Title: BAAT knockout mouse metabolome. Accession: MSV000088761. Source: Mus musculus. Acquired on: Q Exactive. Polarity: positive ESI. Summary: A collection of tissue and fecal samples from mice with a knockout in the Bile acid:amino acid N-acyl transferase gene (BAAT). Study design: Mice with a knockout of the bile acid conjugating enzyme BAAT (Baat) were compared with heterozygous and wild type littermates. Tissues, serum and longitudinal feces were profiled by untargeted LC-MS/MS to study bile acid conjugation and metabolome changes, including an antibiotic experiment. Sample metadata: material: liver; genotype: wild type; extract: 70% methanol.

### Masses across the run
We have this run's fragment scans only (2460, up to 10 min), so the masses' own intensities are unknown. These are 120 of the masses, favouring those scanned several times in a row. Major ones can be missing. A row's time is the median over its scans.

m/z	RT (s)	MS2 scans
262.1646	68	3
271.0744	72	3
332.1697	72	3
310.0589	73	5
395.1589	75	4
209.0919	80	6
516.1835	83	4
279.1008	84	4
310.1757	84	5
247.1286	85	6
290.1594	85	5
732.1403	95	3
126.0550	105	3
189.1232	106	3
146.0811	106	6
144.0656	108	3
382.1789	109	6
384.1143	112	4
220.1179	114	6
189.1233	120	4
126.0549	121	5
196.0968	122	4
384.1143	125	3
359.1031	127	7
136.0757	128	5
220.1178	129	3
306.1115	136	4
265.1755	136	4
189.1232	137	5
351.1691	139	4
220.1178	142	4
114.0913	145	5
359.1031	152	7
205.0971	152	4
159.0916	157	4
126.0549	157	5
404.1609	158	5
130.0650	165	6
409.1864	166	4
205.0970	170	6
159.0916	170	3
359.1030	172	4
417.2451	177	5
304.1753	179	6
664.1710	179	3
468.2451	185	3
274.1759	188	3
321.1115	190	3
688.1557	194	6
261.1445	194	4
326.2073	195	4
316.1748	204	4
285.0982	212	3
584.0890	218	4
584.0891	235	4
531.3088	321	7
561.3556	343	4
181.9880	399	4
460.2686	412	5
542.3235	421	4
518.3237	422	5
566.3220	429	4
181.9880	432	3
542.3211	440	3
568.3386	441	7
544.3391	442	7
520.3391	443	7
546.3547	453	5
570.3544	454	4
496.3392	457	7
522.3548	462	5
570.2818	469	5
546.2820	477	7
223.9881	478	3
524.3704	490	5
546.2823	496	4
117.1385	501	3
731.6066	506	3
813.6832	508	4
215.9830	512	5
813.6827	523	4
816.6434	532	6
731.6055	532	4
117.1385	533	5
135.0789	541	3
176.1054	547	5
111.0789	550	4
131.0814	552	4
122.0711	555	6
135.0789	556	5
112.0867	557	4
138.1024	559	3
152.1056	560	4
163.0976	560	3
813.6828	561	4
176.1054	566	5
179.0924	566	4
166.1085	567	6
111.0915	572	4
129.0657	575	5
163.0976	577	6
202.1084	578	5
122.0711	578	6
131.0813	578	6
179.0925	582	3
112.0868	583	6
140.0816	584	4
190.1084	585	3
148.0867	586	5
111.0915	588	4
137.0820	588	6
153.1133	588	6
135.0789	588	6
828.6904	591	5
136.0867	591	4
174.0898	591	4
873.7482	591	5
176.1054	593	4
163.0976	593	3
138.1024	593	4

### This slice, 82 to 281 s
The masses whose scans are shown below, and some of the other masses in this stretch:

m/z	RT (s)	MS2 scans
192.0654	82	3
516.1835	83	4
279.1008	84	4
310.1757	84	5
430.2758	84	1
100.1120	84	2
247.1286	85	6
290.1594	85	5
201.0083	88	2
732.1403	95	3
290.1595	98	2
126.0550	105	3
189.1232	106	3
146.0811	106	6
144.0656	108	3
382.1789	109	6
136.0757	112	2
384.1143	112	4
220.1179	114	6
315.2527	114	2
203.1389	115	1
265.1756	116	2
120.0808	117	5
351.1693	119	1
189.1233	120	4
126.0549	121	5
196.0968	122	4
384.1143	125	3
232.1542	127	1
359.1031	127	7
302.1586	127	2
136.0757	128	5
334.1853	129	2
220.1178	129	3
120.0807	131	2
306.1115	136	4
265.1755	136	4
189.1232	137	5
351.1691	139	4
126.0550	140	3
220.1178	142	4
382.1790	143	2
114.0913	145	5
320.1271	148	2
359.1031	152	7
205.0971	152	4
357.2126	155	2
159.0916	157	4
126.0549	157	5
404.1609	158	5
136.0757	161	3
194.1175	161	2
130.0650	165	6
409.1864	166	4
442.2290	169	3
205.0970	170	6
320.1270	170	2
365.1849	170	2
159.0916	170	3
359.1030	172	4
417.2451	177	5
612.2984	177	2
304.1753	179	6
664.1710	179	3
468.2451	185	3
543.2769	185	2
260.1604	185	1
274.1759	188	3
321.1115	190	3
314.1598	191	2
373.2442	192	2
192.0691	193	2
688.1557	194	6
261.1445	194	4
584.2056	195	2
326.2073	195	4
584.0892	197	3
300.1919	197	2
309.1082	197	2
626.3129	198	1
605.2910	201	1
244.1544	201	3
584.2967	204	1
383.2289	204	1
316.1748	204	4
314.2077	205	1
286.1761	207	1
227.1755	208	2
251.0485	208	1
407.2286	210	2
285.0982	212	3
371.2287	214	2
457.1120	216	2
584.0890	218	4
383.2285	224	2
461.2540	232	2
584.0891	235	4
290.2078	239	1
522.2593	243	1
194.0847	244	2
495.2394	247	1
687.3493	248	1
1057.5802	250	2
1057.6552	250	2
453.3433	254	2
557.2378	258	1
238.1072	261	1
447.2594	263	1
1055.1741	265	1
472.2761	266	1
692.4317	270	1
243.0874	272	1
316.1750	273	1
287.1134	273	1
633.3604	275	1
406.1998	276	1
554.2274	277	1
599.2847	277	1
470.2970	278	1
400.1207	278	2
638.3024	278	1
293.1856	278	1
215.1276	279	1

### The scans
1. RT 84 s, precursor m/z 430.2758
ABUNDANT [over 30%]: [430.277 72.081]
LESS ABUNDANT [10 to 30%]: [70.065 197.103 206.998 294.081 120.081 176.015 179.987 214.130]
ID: Low-mass fragments fit 120.081 C8H10N+, 72.081 C4H10N+, 70.065 C4H8N+. Commonly read as 120.081 (phenylalanine immonium), 70.065 (proline immonium), though other structures fit.

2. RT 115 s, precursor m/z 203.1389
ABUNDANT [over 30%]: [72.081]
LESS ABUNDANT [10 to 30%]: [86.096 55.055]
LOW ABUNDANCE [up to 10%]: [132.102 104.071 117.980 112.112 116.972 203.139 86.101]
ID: Ion formula C9H19N2O3+; adduct and structure open. (p = 1.00). Likely class: Carboxylic acids and derivatives.
Peaks:
- 55.055 C4H7+
- 72.081 C4H10N+
- 86.096 C5H12N+
- 104.071 C4H10NO2+
- 112.112 C7H14N+
- 132.102 C6H14NO2+
- 203.139 C9H19N2O3+ (precursor)

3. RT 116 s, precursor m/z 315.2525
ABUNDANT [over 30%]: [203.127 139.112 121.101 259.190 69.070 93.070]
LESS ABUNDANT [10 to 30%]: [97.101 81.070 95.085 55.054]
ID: Dibutyl sebacate, C18H34O4, [M+H]+, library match (level 2). SMILES C(CCCCCCCC(=O)OCCCC)C(=O)OCCCC. Class: Fatty Acyls.
Peaks:
- 55.054 C4H7+
- 69.070 C5H9+
- 81.070 C6H9+
- 93.070 C7H9+
- 95.085 C7H11+
- 97.101 C7H13+
- 121.101 C9H13+
- 139.112 C9H15O+
- 203.127 C10H19O4+
- 259.190 C14H27O4+ (piece *OC(=O)CCCCCCCCC(=O)OCCCC)

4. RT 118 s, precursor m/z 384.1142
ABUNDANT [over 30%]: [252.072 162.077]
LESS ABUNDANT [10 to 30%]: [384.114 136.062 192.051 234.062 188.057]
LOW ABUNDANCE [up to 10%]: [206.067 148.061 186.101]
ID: Level 2: S-N6-succinyladenosine | C14H17N5O8 | [M+H]+ | O=C(O)CC(Nc1ncnc2c1ncn2C1OC(CO)C(O)C1O)C(=O)O.
Peaks:
- 136.062 C5H6N5+ protonated adenine
- 148.061 C6H6N5+
- 162.077 C7H8N5+
- 188.057 C8H6N5O+
- 192.051 C7H6N5O2+
- 206.067 C8H8N5O2+
- 234.062 C9H8N5O3+
- 252.072 C9H10N5O4+ (piece *n1cnc2c(NC(CC(=O)O)C(=O)O)ncnc21)
- 384.114 C14H18N5O8+ (precursor)

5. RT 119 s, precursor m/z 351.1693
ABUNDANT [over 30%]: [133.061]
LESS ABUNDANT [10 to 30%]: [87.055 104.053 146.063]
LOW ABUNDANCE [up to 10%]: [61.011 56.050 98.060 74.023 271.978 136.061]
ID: Low-mass fragments fit 136.061 C5H6N5+, 98.060 C5H8NO+, 87.055 C3H7N2O+, 74.023 C2H4NO2+, 56.050 C3H6N+. Formula candidates: C13H27N4O5S+ 0.30; C21H23N2O3+ 0.19.

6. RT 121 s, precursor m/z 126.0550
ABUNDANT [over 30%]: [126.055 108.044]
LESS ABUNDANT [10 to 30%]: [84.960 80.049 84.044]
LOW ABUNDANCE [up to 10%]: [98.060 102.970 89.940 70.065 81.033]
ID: C6H8NO2+; most likely C6H7NO2 as [M+H]+. No structure assigned. (p = 0.93). Likely class: Phenols.
Peaks:
- 70.065 C4H8N+
- 80.049 C5H6N+
- 81.033 C5H5O+
- 84.044 C4H6NO+
- 98.060 C5H8NO+
- 108.044 C6H6NO+
- 126.055 C6H8NO2+ (precursor)
Structure candidates for C6H7NO2 [M+H]+, most likely first:
- 4-aminobenzene-1,3-diol, Nc1ccc(O)cc1O 0.14
- 4-Aminocatechol, Nc1ccc(O)c(O)c1 0.12
- 3-aminobenzene-1,2-diol, Nc1cccc(O)c1O 0.07
- 2-aminobenzene-1,3-diol, Nc1c(O)cccc1O 0.05
- aminohydroquinone, Nc1cc(O)ccc1O 0.04
- other 0.58

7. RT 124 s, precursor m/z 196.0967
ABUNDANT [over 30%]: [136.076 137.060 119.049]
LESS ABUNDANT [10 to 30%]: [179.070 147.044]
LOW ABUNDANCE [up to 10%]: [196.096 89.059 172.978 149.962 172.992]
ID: Level 2: Tyrosine methyl ester | C10H13NO3 | [M+H]+ | COC(=O)C(N)Cc1ccc(O)cc1. Compound class: Carboxylic acids and derivatives.
Peaks:
- 119.049 C8H7O+
- 136.076 C8H10NO+ tyrosine immonium
- 137.060 C8H9O2+
- 147.044 C9H7O2+
- 179.070 C10H11O3+
- 196.096 C10H14NO3+ (precursor)

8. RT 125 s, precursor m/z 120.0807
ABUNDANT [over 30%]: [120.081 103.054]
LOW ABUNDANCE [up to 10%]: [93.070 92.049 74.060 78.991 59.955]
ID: Ion formula C8H10N+; adduct and structure open. (p = 1.00).
Peaks:
- 92.049 C6H6N+
- 93.070 C7H9+
- 103.054 C8H7+
- 120.081 C8H10N+ (precursor)

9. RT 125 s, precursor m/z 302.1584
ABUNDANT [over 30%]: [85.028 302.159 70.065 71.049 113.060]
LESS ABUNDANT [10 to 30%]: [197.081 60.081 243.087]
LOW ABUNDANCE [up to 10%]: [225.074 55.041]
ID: CAR 7:2;O2, C14H23NO6, [M+H]+; acylcarnitine by its class-specific fragments.
Peaks:
- 60.081 C3H10N+
- 70.065 C4H8N+
- 71.049 C4H7O+
- 85.028 C4H5O2+
- 113.060 C6H9O2+
- 197.081 C10H13O4+
- 243.087 C11H15O6+
- 302.159 C14H24NO6+ (precursor)

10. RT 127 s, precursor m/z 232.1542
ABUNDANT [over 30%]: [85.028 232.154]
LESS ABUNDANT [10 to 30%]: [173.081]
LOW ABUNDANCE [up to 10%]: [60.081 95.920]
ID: Ion formula C11H22NO4+; adduct and structure open. (p = 1.00). Likely class: Fatty Acyls.
Peaks:
- 60.081 C3H10N+
- 85.028 C4H5O2+
- 173.081 C8H13O4+
- 232.154 C11H22NO4+ (precursor)

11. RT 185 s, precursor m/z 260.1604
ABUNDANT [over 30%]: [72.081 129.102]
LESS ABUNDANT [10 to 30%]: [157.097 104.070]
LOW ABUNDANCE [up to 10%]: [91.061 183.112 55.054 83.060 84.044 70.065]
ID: C11H22N3O4+; most likely C11H21N3O4 as [M+H]+. No structure assigned. (p = 0.92).
Peaks:
- 55.054 C4H7+
- 70.065 C4H8N+
- 72.081 C4H10N+
- 83.060 C4H7N2+
- 84.044 C4H6NO+
- 104.070 C4H10NO2+
- 129.102 C6H13N2O+
- 157.097 C7H13N2O2+
- 183.112 C9H15N2O2+

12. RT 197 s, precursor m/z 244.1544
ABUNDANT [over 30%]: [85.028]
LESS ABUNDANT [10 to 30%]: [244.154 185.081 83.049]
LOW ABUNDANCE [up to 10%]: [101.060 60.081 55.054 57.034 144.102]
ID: [M]+ of CAR 5:1, C12H22NO4; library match, given at the level the spectrum supports.
Peaks:
- 55.054 C4H7+
- 57.034 C3H5O+
- 60.081 C3H10N+
- 83.049 C5H7O+
- 85.028 C4H5O2+
- 101.060 C5H9O2+
- 144.102 C7H14NO2+
- 185.081 C9H13O4+
- 244.154 C12H22NO4+ (precursor)

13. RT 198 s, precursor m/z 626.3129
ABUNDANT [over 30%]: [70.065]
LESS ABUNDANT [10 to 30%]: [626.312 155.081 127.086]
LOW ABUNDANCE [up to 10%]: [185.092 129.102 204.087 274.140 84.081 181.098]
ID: C27H44N7O10+; most likely C27H43N7O10 as [M+H]+. No structure assigned. (p = 0.79). Likely class: Polypeptides. A better scan would help confirm this.
Peaks:
- 70.065 C4H8N+
- 84.081 C5H10N+
- 127.086 C6H11N2O+
- 129.102 C6H13N2O+
- 155.081 C7H11N2O2+
- 181.098 C9H13N2O2+
- 185.092 C8H13N2O3+
- 204.087 C8H14NO5+
- 626.312 C27H44N7O10+ (precursor)

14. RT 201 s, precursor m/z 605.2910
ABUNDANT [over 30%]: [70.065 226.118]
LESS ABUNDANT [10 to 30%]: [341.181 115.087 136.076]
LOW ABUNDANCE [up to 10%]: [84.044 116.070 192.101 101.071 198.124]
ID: C28H41N6O9+; most likely C28H40N6O9 as [M+H]+. No structure assigned. (p = 0.99). Likely class: Polypeptides.
Peaks:
- 70.065 C4H8N+
- 84.044 C4H6NO+
- 101.071 C4H9N2O+
- 115.087 C5H11N2O+
- 116.070 C5H10NO2+
- 136.076 C8H10NO+
- 192.101 C11H14NO2+
- 198.124 C9H16N3O2+
- 226.118 C10H16N3O3+
Structure candidates for C28H40N6O9 [M+H]+, most likely first:
- CC(O)C(N)C(=O)NC(Cc1ccc(O)cc1)C(=O)N1CCCC1C(=O)NC(CCC(N)=O)C(=O)N1CCCC1C(=O)O (in silico) 0.08
- CC(O)C(NC(=O)C(N)Cc1ccc(O)cc1)C(=O)N1CCCC1C(=O)NC(CCC(N)=O)C(=O)N1CCCC1C(=O)O (in silico) 0.04
- other 0.88

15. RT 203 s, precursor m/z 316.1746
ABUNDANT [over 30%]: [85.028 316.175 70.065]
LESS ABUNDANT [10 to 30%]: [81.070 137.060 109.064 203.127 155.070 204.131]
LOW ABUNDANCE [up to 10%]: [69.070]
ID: acylcarnitine; CAR 8:2;O2; C15H25NO6; [M+H]+.
Peaks:
- 69.070 C5H9+
- 70.065 C4H8N+
- 81.070 C6H9+
- 85.028 C4H5O2+
- 109.064 C7H9O+
- 137.060 C8H9O2+
- 155.070 C8H11O3+
- 203.127 C10H19O4+
- 316.175 C15H26NO6+ (precursor)

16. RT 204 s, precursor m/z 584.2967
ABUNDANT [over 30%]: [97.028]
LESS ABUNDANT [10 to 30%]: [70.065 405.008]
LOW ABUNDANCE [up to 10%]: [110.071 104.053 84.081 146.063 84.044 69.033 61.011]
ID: Low-mass fragments fit 110.071 C5H8N3+, 97.028 C5H5O2+, 84.081 C5H10N+, 70.065 C4H8N+. Commonly read as 70.065 (proline immonium), though other structures fit.

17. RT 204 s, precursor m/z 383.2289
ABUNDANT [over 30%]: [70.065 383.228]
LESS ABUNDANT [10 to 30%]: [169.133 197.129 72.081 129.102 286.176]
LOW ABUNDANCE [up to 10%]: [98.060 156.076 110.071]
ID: C18H31N4O5+; most likely C18H30N4O5 as [M+H]+. No structure assigned. (p = 0.95). Likely class: Polypeptides.
Peaks:
- 70.065 C4H8N+
- 72.081 C4H10N+
- 98.060 C5H8NO+
- 110.071 C5H8N3+
- 129.102 C6H13N2O+
- 156.076 C6H10N3O2+
- 169.133 C9H17N2O+
- 197.129 C10H17N2O2+
- 286.176 C13H24N3O4+
- 383.228 C18H31N4O5+ (precursor)
Structure candidates for C18H30N4O5 [M+H]+, most likely first:
- CC(NC(=O)C(NC(=O)C1CCCN1C(=O)C1CCCN1)C(C)C)C(=O)O (in silico) 0.10
- other 0.90

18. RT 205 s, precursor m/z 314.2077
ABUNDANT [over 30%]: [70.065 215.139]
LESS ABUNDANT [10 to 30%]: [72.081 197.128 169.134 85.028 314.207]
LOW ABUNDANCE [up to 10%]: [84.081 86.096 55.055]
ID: C15H28N3O4+; most likely C15H27N3O4 as [M+H]+. No structure assigned. (p = 0.99). Likely class: Carboxylic acids and derivatives.
Peaks:
- 70.065 C4H8N+
- 72.081 C4H10N+
- 84.081 C5H10N+
- 85.028 C4H5O2+
- 169.134 C9H17N2O+
- 197.128 C10H17N2O2+
- 215.139 C10H19N2O3+
- 314.207 C15H28N3O4+ (precursor)
Structure candidates for C15H27N3O4 [M+H]+, most likely first:
- Val-Pro-Val, CC(C)C(N)C(=O)N1CCCC1C(=O)NC(C(=O)O)C(C)C 0.22
- Pro-Val-Val, CC(C)C(NC(=O)C(NC(=O)C1CCCN1)C(C)C)C(=O)O 0.08
- Val-Val-Pro, CC(C)C(N)C(=O)NC(C(=O)N1CCCC1C(=O)O)C(C)C 0.06
- other 0.64

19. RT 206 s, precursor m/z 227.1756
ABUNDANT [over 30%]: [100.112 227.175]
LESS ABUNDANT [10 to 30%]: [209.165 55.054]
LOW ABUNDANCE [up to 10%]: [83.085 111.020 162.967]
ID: Ion formula C12H23N2O2+; adduct and structure open. (p = 1.00).
Peaks:
- 55.054 C4H7+
- 83.085 C6H11+
- 100.112 C6H14N+
- 209.165 C12H21N2O+
- 227.175 C12H23N2O2+ (precursor)

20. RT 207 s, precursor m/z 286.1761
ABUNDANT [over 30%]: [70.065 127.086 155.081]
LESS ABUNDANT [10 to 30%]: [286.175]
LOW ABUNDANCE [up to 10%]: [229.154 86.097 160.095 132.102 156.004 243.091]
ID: C13H24N3O4+; most likely C13H23N3O4 as [M+H]+. No structure assigned. (p = 0.98).
Peaks:
- 70.065 C4H8N+
- 127.086 C6H11N2O+
- 155.081 C7H11N2O2+
- 229.154 C11H21N2O3+
- 286.175 C13H24N3O4+ (precursor)
Structure candidates for C13H23N3O4 [M+H]+, most likely first:
- Gly-Pro-Ile, CCC(C)C(NC(=O)C1CCCN1C(=O)CN)C(=O)O 0.16
- Gly-Pro-Leu, CC(C)CC(NC(=O)C1CCCN1C(=O)CN)C(=O)O 0.10
- other 0.74

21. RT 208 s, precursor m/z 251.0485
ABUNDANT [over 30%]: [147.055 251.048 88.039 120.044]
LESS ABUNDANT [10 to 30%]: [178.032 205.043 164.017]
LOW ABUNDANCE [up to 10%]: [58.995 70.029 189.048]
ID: C11H11N2O3S+; most likely C11H10N2O3S as [M+H]+. No structure assigned. (p = 0.98).
Peaks:
- 58.995 C2H3S+
- 70.029 C3H4NO+
- 88.039 C3H6NO2+
- 120.044 C7H6NO+
- 147.055 C8H7N2O+
- 164.017 C8H6NOS+
- 178.032 C9H8NOS+
- 189.048 C10H9N2S+
- 205.043 C10H9N2OS+
- 251.048 C11H11N2O3S+ (precursor)
Structure candidates for C11H10N2O3S [M+H]+, most likely first:
- O=C(O)C1CSC2(N1)C(=O)Nc1ccccc12 0.26
- O=C(O)C1CSC2Nc3ccccc3C(=O)N21 (in silico) 0.09
- other 0.65

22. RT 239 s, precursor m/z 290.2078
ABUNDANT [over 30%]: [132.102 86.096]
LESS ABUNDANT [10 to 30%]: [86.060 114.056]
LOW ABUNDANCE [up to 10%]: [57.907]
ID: Low-mass fragments fit 132.102 C6H14NO2+, 86.096 C5H12N+, 86.060 C4H8NO+. Commonly read as 86.096 (leucine or isoleucine immonium), though other structures fit.

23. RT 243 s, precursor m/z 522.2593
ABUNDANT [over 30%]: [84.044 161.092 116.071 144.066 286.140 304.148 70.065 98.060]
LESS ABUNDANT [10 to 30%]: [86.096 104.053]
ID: Low-mass fragments fit 161.092 C6H13N2O3+, 144.066 C6H10NO3+, 116.071 C5H10NO2+, 98.060 C5H8NO+, 86.096 C5H12N+, 84.044 C4H6NO+, 70.065 C4H8N+. Commonly read as 86.096 (leucine or isoleucine immonium), 84.044 (glutamate or glutamine fragment), 70.065 (proline immonium), though other structures fit. Formula candidates: C29H36N3O6+ 0.43.

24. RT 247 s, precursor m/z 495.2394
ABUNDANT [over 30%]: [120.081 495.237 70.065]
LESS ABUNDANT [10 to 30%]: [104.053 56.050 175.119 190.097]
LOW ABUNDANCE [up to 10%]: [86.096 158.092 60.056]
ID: C22H35N6O5S+; most likely C22H34N6O5S as [M+H]+. No structure assigned. (p = 0.92).
Peaks:
- 56.050 C3H6N+
- 70.065 C4H8N+
- 86.096 C5H12N+
- 104.053 C4H10NS+
- 120.081 C8H10N+
- 158.092 C6H12N3O2+
- 175.119 C6H15N4O2+
- 190.097 C10H12N3O+
- 495.237 C22H35N6O5S+ (precursor)
Structure candidates for C22H34N6O5S [M+H]+, most likely first:
- CSCCC(NC(C)=O)C(=O)NC(Cc1ccccc1)C(=O)NC(CCCNC(=N)N)C(=O)O (in silico) 0.17
- other 0.83

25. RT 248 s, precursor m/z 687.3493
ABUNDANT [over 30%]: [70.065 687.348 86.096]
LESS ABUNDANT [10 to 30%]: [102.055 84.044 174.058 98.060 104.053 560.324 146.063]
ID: Low-mass fragments fit 102.055 C4H8NO2+, 98.060 C5H8NO+, 86.096 C5H12N+, 84.044 C4H6NO+, 70.065 C4H8N+. Commonly read as 86.096 (leucine or isoleucine immonium), 84.044 (glutamate or glutamine fragment), 70.065 (proline immonium), though other structures fit.

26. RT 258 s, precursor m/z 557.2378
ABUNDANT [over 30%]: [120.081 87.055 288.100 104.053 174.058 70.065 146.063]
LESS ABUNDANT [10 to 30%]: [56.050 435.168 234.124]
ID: Best ion formula, uncertain: C23H37N6O8S+. This ion alone may not settle the call. (p = 0.89).
Peaks:
- 56.050 C3H6N+
- 70.065 C4H8N+
- 87.055 C3H7N2O+
- 104.053 C4H10NS+
- 120.081 C8H10N+
- 146.063 C6H12NOS+
- 174.058 C7H12NO2S+
- 234.124 C12H16N3O2+
- 288.100 C11H18N3O4S+
- 435.168 C20H27N4O5S+

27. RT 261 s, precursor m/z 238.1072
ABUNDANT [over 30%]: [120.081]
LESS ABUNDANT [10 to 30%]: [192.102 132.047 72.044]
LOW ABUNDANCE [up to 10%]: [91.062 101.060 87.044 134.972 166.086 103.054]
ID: C12H16NO4+; most likely C12H15NO4 as [M+H]+. No structure assigned. (p = 0.94). Likely class: Carboxylic acids and derivatives.
Peaks:
- 72.044 C3H6NO+
- 87.044 C4H7O2+
- 101.060 C5H9O2+
- 120.081 C8H10N+
- 166.086 C9H12NO2+
- 192.102 C11H14NO2+
Structure candidates for C12H15NO4 [M+H]+, most likely first:
- N-lactoyl-phenylalanine, CC(O)C(=O)NC(Cc1ccccc1)C(=O)O 0.27
- other 0.73

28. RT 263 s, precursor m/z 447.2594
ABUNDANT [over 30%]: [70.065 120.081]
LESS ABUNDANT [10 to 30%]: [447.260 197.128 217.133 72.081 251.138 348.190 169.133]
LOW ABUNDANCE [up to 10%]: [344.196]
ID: C23H35N4O5+; most likely C23H34N4O5 as [M+H]+. No structure assigned. (p = 0.97).
Peaks:
- 70.065 C4H8N+
- 72.081 C4H10N+
- 120.081 C8H10N+
- 169.133 C9H17N2O+
- 197.128 C10H17N2O2+
- 217.133 C13H17N2O+
- 251.138 C13H19N2O3+
- 344.196 C19H26N3O3+
- 348.190 C18H26N3O4+
- 447.260 C23H35N4O5+ (precursor)

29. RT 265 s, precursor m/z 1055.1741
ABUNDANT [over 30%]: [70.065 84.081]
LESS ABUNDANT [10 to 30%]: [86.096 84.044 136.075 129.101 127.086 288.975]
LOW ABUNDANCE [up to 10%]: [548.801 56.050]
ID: Low-mass fragments fit 136.075 C8H10NO+, 127.086 C6H11N2O+, 86.096 C5H12N+, 84.081 C5H10N+, 84.044 C4H6NO+, 70.065 C4H8N+, 56.050 C3H6N+. Commonly read as 136.075 (tyrosine immonium), 86.096 (leucine or isoleucine immonium), 84.081 (lysine or pipecolate immonium), though other structures fit.

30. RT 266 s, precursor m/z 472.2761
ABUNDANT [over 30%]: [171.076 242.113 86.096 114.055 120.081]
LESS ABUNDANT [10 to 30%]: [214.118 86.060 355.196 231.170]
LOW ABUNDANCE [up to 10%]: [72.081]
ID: C21H38N5O7+; most likely C21H37N5O7 as [M+H]+. No structure assigned. (p = 0.99).
Peaks:
- 72.081 C4H10N+
- 86.060 C4H8NO+
- 86.096 C5H12N+
- 114.055 C5H8NO2+
- 120.081 C8H10N+
- 171.076 C7H11N2O3+
- 214.118 C9H16N3O3+
- 231.170 C11H23N2O3+
- 242.113 C10H16N3O4+
- 355.196 C16H27N4O5+

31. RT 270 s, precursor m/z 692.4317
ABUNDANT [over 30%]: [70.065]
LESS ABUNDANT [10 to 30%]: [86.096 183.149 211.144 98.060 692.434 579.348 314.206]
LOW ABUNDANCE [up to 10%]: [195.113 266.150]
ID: C34H58N7O8+; most likely C34H57N7O8 as [M+H]+. No structure assigned. (p = 0.96).
Peaks:
- 70.065 C4H8N+
- 86.096 C5H12N+
- 98.060 C5H8NO+
- 183.149 C10H19N2O+
- 195.113 C10H15N2O2+
- 211.144 C11H19N2O2+
- 266.150 C13H20N3O3+
- 314.206 C15H28N3O4+
- 579.348 C28H47N6O7+
- 692.434 C34H58N7O8+ (precursor)

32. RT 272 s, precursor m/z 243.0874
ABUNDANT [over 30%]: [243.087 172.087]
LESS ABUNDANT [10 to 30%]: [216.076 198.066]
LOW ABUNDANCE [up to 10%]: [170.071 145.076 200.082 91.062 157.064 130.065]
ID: Neutral formula C12H10N4O2 ([M+H]+); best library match lumichrome, SMILES Cc1cc2nc3nc(O)nc(O)c3nc2cc1C. Class: Organoheterocyclic compounds / Pteridines and derivatives.
Peaks:
- 130.065 C9H8N+
- 145.076 C9H9N2+
- 170.071 C10H8N3+
- 172.087 C10H10N3+
- 198.066 C11H8N3O+
- 200.082 C11H10N3O+
- 216.076 C11H10N3O2+
- 243.087 C12H11N4O2+ (precursor)

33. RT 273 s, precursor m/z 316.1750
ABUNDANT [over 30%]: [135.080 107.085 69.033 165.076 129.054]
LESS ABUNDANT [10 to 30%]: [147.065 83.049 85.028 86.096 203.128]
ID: Ion formula C15H26NO6+; adduct and structure open. (p = 0.99).
Peaks:
- 69.033 C4H5O+
- 83.049 C5H7O+
- 85.028 C4H5O2+
- 107.085 C8H11+
- 129.054 C6H9O3+
- 135.080 C9H11O+
- 147.065 C6H11O4+
- 165.076 C6H13O5+
- 203.128 C10H19O4+

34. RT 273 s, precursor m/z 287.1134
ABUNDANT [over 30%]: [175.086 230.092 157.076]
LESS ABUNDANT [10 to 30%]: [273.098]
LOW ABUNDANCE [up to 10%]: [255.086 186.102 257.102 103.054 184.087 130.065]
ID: C14H15N4O3+; most likely C14H14N4O3 as [M+H]+. No structure assigned. (p = 0.96). Likely class: Pteridines and derivatives.
Peaks:
- 103.054 C8H7+
- 157.076 C10H9N2+
- 175.086 C10H11N2O+
- 186.102 C11H12N3+
- 230.092 C12H12N3O2+
- 255.086 C13H11N4O2+
- 257.102 C13H13N4O2+
- 273.098 C13H13N4O3+
Structure candidates for C14H14N4O3 [M+H]+, most likely first:
- 10-(methoxymethyl)-7,8-dimethylbenzo[g]pteridine-2,4-dione, COCn1c2nc(=O)[nH]c(=O)c-2nc2cc(C)c(C)cc21 0.32
- 10-(2-hydroxyethyl)-7,8-dimethylbenzo[g]pteridine-2,4-dione, Cc1cc2nc3c(=O)[nH]c(=O)nc-3n(CCO)c2cc1C 0.08
- COCn1c(=O)nc(O)c2nc3cc(C)c(C)cc3nc21 (in silico) 0.04
- Cc1cc2c(cc1C)[n+]([O-])c1c(=O)n(C)c(=O)nc-1n2C 0.03
- other 0.53

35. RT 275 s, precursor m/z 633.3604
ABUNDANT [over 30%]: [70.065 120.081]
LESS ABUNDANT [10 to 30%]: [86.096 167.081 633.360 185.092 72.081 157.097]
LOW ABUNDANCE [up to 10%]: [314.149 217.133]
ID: C31H49N6O8+; most likely C31H48N6O8 as [M+H]+. No structure assigned. (p = 0.91). Likely class: Polypeptides.
Peaks:
- 70.065 C4H8N+
- 72.081 C4H10N+
- 86.096 C5H12N+
- 120.081 C8H10N+
- 157.097 C7H13N2O2+
- 167.081 C8H11N2O2+
- 185.092 C8H13N2O3+
- 217.133 C13H17N2O+
- 314.149 C17H20N3O3+
- 633.360 C31H49N6O8+ (precursor)
Structure candidates for C31H48N6O8 [M+H]+, most likely first:
- CC(C)CC(NC(=O)C(CO)NC(=O)C1CCCN1C(=O)C(N)Cc1ccccc1)C(=O)NC(C(=O)NC(C)C(=O)O)C(C)C (in silico) 0.10
- other 0.90

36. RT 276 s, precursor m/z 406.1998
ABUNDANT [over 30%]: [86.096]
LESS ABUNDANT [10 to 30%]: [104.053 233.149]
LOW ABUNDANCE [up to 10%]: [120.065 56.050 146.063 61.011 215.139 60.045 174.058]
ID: C17H32N3O6S+; most likely C17H31N3O6S as [M+H]+. No structure assigned. (p = 1.00). Likely class: Carboxylic acids and derivatives.
Peaks:
- 56.050 C3H6N+
- 60.045 C2H6NO+
- 61.011 C2H5S+
- 86.096 C5H12N+
- 104.053 C4H10NS+
- 120.065 C4H10NO3+
- 146.063 C6H12NOS+
- 215.139 C10H19N2O3+
- 233.149 C10H21N2O4+
Structure candidates for C17H31N3O6S [M+H]+, most likely first:
- COC(=O)C(CO)NC(=O)C(CC(C)C)NC(=O)C(CCSC)NC(C)=O (in silico) 0.17
- other 0.83

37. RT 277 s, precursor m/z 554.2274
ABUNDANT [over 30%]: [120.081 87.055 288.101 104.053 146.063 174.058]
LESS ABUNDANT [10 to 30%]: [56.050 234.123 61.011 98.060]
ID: C24H36N5O8S+; most likely C24H35N5O8S as [M+H]+. No structure assigned. (p = 0.99).
Peaks:
- 56.050 C3H6N+
- 61.011 C2H5S+
- 87.055 C3H7N2O+
- 98.060 C5H8NO+
- 104.053 C4H10NS+
- 120.081 C8H10N+
- 146.063 C6H12NOS+
- 174.058 C7H12NO2S+
- 234.123 C12H16N3O2+

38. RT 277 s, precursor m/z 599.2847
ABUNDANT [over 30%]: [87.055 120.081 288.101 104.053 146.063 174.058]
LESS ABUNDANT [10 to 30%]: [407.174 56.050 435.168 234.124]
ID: C26H43N6O8S+; most likely C26H39N5O8S as [M+NH4]+. No structure assigned. (p = 0.94).
Peaks:
- 56.050 C3H6N+
- 87.055 C3H7N2O+
- 104.053 C4H10NS+
- 120.081 C8H10N+
- 146.063 C6H12NOS+
- 174.058 C7H12NO2S+
- 234.124 C12H16N3O2+
- 435.168 C20H27N4O5S+

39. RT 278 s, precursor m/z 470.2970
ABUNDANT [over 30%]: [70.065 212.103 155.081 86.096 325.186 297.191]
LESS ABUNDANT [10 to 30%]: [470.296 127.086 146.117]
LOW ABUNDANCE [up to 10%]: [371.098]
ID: C22H40N5O6+; most likely C22H39N5O6 as [M+H]+. No structure assigned. (p = 0.94).
Peaks:
- 70.065 C4H8N+
- 86.096 C5H12N+
- 127.086 C6H11N2O+
- 146.117 C7H16NO2+
- 155.081 C7H11N2O2+
- 212.103 C9H14N3O3+
- 297.191 C14H25N4O3+
- 325.186 C15H25N4O4+
- 470.296 C22H40N5O6+ (precursor)

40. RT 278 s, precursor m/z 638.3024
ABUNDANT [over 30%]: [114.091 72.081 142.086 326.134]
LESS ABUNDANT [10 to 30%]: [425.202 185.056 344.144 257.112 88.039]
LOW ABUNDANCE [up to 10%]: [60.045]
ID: C29H44N5O11+; most likely C29H43N5O11 as [M+H]+. No structure assigned. (p = 0.95). Likely class: Carboxylic acids and derivatives.
Peaks:
- 60.045 C2H6NO+
- 72.081 C4H10N+
- 88.039 C3H6NO2+
- 114.091 C6H12NO+
- 142.086 C7H12NO2+
- 185.056 C7H9N2O4+
- 257.112 C11H17N2O5+
- 326.134 C14H20N3O6+
Structure candidates for C29H43N5O11 [M+H]+, most likely first:
- COC(=O)C(Cc1ccc(O)cc1)NC(=O)C(NC(=O)C(CO)NC(=O)C(CC(=O)O)NC(=O)C(NC(C)=O)C(C)C)C(C)C (in silico) 0.22
- other 0.78

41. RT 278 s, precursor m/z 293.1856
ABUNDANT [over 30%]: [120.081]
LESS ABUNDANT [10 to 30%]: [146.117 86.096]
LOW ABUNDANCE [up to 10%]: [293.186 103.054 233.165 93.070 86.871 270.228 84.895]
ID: C16H25N2O3+; most likely C16H24N2O3 as [M+H]+. No structure assigned. (p = 0.99). Likely class: Carboxylic acids and derivatives.
Peaks:
- 86.096 C5H12N+
- 103.054 C8H7+
- 120.081 C8H10N+
- 146.117 C7H16NO2+
- 233.165 C14H21N2O+
- 293.186 C16H25N2O3+ (precursor)
Structure candidates for C16H24N2O3 [M+H]+, most likely first:
- COC(=O)C(CC(C)C)NC(=O)C(N)Cc1ccccc1 0.46
- COC(=O)C(Cc1ccccc1)NC(=O)C(N)CC(C)C 0.07
- CCC(C)C(NC(=O)C(N)Cc1ccccc1)C(=O)OC (in silico) 0.03
- other 0.44

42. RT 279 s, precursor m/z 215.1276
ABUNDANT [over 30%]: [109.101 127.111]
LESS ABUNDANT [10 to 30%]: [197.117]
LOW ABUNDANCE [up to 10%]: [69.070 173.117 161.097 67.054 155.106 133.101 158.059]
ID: C11H19O4+; most likely C11H18O4 as [M+H]+. No structure assigned. (p = 0.97).
Peaks:
- 67.054 C5H7+
- 69.070 C5H9+
- 109.101 C8H13+
- 127.111 C8H15O+
- 133.101 C10H13+
- 155.106 C9H15O2+
- 161.097 C11H13O+
- 173.117 C9H17O3+
- 197.117 C11H17O3+

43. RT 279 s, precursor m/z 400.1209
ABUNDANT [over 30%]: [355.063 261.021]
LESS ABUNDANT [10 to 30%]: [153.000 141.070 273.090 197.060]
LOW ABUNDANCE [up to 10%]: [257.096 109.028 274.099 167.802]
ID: Best ion formula, uncertain: C21H22NO5S+. (p = 0.77).
Peaks:
- 109.028 C6H5O2+
- 141.070 C11H9+
- 153.000 C7H5O2S+
- 197.060 C13H9O2+
- 257.096 C19H13O+
- 261.021 C13H9O4S+
- 273.090 C19H13O2+
- 355.063 C19H15O5S+

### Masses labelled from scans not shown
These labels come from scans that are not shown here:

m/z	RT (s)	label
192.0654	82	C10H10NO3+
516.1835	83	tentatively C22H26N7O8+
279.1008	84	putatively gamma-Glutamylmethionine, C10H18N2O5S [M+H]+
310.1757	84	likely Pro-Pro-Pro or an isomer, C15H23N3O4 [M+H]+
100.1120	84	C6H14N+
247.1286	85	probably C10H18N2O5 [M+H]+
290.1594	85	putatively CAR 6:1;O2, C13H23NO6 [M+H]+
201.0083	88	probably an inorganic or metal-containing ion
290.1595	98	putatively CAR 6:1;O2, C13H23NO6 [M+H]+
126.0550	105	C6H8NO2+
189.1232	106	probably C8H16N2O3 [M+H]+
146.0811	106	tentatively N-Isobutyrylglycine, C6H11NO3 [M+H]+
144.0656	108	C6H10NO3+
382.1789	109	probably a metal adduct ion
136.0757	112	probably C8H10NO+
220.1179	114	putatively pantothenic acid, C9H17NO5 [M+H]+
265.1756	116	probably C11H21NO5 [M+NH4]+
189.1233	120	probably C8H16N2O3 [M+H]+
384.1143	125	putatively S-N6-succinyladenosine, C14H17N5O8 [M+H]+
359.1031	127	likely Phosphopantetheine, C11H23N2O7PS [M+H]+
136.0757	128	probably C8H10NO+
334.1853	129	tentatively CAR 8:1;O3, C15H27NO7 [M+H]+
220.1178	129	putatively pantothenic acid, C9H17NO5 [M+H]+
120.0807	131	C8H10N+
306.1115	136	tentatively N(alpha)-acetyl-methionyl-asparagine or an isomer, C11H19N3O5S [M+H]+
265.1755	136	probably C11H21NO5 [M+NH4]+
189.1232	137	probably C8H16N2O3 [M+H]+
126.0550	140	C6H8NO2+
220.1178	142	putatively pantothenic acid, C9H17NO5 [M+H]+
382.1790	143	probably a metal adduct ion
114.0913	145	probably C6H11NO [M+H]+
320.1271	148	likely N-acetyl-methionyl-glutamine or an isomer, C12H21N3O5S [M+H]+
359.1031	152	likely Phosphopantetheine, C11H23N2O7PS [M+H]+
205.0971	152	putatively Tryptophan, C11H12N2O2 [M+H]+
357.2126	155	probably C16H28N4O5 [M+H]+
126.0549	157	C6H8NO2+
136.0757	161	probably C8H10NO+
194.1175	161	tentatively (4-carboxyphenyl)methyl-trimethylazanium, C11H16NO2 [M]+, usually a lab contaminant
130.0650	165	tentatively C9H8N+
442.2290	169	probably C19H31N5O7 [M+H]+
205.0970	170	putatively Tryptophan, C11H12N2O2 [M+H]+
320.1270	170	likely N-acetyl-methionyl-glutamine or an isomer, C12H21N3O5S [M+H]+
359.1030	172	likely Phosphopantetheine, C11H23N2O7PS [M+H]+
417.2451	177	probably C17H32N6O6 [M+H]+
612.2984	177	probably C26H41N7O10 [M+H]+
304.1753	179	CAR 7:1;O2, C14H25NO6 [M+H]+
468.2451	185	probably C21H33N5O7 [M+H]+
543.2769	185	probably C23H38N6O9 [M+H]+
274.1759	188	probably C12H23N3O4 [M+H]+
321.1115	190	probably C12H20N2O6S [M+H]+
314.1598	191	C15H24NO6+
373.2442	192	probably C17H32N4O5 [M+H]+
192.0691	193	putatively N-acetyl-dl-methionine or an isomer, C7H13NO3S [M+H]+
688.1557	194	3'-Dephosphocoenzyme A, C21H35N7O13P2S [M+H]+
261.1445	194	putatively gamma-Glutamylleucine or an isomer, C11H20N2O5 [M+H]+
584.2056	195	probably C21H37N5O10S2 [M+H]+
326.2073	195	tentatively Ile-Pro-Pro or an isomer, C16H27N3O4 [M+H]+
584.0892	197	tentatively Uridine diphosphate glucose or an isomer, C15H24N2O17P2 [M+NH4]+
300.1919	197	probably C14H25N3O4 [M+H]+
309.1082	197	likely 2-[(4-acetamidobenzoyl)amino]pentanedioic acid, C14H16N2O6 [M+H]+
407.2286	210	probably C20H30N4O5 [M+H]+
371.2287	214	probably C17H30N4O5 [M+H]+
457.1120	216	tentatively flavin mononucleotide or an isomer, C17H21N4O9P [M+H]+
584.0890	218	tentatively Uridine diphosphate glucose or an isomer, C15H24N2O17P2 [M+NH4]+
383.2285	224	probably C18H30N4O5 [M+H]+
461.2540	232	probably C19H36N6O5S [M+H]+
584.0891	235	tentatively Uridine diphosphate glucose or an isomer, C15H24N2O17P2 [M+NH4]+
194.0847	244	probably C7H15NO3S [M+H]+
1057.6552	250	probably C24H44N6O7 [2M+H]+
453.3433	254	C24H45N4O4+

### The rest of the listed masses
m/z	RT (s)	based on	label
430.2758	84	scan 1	unassigned
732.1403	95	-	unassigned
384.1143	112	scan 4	putatively S-N6-succinyladenosine, C14H17N5O8 [M+H]+
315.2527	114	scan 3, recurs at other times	putatively Dibutyl sebacate, C18H34O4 [M+H]+, usually a lab contaminant (perhaps background, or a peak's tail)
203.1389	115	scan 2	C9H19N2O3+
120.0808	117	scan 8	C8H10N+
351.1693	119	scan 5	unassigned
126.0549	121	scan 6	probably C6H7NO2 [M+H]+
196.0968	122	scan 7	putatively Tyrosine methyl ester, C10H13NO3 [M+H]+
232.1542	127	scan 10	C11H22NO4+
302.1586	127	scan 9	CAR 7:2;O2, C14H23NO6 [M+H]+
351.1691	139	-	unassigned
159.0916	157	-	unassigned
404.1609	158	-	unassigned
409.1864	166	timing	probably [2M+H]+ of the molecule that gives 205.0970 (putatively Tryptophan)
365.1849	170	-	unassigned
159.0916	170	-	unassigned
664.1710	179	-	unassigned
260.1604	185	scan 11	probably C11H21N3O4 [M+H]+
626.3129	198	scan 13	probably C27H43N7O10 [M+H]+
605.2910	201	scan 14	probably C28H40N6O9 [M+H]+
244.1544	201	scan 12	putatively CAR 5:1, C12H22NO4 [M]+
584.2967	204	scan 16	unassigned
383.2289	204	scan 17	probably C18H30N4O5 [M+H]+
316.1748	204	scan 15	CAR 8:2;O2, C15H25NO6 [M+H]+
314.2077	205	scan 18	probably C15H27N3O4 [M+H]+
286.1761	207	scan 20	probably C13H23N3O4 [M+H]+
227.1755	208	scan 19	C12H23N2O2+
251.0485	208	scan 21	probably C11H10N2O3S [M+H]+
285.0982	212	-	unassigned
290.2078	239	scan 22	unassigned
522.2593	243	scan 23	unassigned
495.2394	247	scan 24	probably C22H34N6O5S [M+H]+
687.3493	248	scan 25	unassigned
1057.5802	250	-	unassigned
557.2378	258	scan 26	tentatively C23H37N6O8S+
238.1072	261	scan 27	probably C12H15NO4 [M+H]+
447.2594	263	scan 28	probably C23H34N4O5 [M+H]+
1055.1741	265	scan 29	unassigned
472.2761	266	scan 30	probably C21H37N5O7 [M+H]+
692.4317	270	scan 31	probably C34H57N7O8 [M+H]+
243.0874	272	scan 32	putatively lumichrome, C12H10N4O2 [M+H]+
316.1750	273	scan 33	C15H26NO6+
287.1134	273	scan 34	probably C14H14N4O3 [M+H]+
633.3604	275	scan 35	probably C31H48N6O8 [M+H]+
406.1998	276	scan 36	probably C17H31N3O6S [M+H]+
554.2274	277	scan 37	probably C24H35N5O8S [M+H]+
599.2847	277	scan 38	probably C26H39N5O8S [M+NH4]+
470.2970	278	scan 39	probably C22H39N5O6 [M+H]+
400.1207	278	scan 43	tentatively C21H22NO5S+
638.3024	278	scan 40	probably C29H43N5O11 [M+H]+
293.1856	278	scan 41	probably C16H24N2O3 [M+H]+
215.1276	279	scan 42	probably C11H18O4 [M+H]+

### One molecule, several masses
- At 170 s, 2 masses probably come from one molecule, putatively Tryptophan (C11H12N2O2): 205.0970 [M+H]+ and 409.1864 [2M+H]+.